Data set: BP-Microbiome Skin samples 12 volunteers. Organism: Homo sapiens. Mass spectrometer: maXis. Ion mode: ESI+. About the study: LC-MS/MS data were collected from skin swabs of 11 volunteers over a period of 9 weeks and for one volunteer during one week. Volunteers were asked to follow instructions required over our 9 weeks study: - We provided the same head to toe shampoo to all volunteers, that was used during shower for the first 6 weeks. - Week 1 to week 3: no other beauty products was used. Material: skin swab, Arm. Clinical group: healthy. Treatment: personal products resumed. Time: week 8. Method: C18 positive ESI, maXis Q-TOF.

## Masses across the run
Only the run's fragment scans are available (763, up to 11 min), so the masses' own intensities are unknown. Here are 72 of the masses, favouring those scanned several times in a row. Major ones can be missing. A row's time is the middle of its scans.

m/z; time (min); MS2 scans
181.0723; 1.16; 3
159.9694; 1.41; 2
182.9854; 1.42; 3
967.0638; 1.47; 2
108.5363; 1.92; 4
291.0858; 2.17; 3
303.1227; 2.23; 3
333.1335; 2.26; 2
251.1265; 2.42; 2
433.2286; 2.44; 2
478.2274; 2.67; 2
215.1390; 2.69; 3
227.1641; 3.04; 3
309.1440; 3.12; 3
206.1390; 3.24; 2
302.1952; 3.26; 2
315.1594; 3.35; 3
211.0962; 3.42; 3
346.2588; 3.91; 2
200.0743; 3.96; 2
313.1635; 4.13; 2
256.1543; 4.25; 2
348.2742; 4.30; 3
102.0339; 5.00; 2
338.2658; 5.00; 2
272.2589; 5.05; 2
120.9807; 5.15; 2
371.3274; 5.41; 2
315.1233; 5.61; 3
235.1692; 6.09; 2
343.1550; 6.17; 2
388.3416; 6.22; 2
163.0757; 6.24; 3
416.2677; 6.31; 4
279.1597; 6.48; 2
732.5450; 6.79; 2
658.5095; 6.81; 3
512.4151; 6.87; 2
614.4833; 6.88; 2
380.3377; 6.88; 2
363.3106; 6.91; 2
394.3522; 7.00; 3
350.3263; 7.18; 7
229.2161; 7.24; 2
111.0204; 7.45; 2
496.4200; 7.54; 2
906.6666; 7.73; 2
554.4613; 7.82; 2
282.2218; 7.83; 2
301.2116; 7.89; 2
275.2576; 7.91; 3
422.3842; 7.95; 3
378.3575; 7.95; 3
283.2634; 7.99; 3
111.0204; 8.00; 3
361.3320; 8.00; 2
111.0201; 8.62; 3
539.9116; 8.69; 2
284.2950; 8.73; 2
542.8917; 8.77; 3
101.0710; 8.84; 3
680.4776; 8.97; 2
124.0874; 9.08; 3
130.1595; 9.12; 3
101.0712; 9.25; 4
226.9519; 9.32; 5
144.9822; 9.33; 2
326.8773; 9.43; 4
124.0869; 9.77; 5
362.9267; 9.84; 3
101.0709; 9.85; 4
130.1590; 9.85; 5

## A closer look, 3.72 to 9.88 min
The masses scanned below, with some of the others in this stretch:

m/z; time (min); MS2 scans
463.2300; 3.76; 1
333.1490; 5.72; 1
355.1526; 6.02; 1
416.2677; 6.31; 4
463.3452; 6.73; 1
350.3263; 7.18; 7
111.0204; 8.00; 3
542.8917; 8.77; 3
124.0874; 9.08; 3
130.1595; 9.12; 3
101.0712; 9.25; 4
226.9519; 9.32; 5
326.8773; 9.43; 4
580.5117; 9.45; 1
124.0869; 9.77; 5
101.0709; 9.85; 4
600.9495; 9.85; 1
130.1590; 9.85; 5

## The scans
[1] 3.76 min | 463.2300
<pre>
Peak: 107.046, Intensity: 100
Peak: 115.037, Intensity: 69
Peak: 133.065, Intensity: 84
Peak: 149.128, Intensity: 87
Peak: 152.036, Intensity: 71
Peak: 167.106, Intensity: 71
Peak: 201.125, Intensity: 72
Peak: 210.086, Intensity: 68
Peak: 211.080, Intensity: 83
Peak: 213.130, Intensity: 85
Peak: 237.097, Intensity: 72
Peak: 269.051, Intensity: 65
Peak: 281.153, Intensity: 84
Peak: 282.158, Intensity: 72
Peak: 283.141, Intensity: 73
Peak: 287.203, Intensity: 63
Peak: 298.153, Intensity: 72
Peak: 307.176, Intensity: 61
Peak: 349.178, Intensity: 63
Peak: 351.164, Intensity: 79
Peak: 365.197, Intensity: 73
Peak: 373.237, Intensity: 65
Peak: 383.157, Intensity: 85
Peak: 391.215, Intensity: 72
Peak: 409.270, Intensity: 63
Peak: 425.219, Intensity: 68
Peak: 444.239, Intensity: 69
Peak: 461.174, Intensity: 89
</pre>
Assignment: Tentative composition C25H35O8+. This scan alone may not settle the call. Some main peaks are unassigned, so the spectrum may be mixed.

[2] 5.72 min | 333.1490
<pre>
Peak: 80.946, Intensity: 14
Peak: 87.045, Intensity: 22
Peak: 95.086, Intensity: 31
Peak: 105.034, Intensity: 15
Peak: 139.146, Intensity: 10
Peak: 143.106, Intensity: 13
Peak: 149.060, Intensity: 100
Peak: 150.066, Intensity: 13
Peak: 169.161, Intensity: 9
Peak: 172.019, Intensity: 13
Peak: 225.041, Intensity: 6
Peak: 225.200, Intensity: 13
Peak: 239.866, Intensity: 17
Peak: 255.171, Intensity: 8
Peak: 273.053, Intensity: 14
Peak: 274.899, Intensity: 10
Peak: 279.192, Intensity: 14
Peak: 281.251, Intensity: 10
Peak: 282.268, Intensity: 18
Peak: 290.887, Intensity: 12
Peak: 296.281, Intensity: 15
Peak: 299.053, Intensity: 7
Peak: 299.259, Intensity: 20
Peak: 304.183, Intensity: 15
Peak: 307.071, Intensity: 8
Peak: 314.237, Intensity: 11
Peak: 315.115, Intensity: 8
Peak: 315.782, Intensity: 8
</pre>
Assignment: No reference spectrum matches. Ranked ion formulas (unconfirmed): C22H21O3+ 0.22. Small ions: 95.086 C7H11+, 87.045 C4H7O2+.

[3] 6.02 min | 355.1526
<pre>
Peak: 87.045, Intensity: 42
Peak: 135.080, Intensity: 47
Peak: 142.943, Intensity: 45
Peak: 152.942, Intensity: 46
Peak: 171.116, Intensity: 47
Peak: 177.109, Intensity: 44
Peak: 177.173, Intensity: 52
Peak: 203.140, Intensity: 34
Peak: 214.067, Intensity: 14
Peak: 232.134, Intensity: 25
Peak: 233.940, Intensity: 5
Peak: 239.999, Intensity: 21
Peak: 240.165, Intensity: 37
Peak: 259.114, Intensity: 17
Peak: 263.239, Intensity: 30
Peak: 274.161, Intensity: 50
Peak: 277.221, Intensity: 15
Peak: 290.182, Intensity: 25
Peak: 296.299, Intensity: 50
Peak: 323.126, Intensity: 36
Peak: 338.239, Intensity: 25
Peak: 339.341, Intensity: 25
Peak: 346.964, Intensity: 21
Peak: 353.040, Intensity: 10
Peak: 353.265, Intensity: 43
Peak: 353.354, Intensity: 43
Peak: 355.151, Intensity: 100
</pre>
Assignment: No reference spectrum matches. No formula scored well. Neutral losses: CH4O to 323.126. Small ions: 87.045 C4H7O2+.

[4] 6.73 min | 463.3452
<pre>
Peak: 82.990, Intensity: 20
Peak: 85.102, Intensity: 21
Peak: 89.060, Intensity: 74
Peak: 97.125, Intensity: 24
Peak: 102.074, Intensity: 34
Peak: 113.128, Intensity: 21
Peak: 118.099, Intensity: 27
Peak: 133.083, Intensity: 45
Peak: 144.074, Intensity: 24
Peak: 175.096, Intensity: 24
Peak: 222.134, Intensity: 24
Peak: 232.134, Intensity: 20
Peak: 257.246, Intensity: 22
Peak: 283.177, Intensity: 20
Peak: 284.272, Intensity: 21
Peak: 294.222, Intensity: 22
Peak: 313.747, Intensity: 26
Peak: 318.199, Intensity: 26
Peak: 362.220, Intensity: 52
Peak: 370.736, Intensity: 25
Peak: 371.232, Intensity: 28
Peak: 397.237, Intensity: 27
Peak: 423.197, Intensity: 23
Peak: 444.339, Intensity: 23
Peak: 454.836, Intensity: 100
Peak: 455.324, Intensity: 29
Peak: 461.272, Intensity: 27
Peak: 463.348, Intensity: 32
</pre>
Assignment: Tentative composition C28H47O5+. This scan alone may not settle the call. Some main peaks are unassigned, so the spectrum may be mixed.

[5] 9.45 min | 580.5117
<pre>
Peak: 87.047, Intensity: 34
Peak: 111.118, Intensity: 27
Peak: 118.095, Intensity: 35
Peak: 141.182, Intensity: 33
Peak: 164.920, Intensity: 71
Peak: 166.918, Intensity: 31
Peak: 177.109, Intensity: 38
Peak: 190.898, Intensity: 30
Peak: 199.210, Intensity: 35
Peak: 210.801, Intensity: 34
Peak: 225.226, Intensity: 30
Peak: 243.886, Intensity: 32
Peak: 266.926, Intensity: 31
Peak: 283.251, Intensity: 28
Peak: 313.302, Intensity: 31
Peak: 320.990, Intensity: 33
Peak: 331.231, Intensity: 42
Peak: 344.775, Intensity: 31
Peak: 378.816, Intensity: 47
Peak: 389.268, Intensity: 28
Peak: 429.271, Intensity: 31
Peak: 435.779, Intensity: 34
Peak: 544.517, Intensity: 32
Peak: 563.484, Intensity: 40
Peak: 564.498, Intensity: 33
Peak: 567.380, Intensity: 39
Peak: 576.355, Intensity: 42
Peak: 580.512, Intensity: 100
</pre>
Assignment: Tentative composition C32H70NO7+. This scan alone may not settle the call. Some main peaks are unassigned, so the spectrum may be mixed.

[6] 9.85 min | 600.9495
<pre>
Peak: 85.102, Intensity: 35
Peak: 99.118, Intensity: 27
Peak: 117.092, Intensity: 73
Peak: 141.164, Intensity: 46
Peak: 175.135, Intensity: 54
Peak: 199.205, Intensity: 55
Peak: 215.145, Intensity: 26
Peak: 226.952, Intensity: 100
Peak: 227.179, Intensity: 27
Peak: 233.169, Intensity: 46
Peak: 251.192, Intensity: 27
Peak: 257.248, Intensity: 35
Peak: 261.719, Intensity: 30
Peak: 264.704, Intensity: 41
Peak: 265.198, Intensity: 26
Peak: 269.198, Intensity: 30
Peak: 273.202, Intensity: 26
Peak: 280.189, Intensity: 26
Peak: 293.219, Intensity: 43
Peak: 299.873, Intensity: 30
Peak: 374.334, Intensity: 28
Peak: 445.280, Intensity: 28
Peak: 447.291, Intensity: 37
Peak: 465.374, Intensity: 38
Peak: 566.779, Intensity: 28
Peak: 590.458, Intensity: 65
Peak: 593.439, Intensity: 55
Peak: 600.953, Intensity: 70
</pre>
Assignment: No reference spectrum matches. No formula scored well. Small ions: 141.164 C10H21+, 117.092 C6H13O2+, 99.118 C7H15+, 85.102 C6H13+.

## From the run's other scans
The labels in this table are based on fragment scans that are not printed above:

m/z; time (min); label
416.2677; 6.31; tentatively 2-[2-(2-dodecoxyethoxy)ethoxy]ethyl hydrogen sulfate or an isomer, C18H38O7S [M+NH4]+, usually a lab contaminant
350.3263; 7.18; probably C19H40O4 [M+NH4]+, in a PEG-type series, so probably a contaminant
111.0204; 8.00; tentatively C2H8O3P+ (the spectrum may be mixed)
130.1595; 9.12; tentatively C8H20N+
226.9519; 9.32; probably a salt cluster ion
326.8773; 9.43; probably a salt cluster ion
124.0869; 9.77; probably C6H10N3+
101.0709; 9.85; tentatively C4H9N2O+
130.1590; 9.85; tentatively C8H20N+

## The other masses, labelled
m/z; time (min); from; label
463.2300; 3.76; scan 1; tentatively C25H35O8+ (the spectrum may be mixed)
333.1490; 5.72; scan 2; unknown
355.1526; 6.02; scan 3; unknown
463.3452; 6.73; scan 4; tentatively C28H47O5+ (the spectrum may be mixed)
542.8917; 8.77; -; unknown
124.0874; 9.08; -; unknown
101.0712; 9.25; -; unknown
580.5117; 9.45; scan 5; tentatively C32H70NO7+ (the spectrum may be mixed)
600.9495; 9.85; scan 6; unknown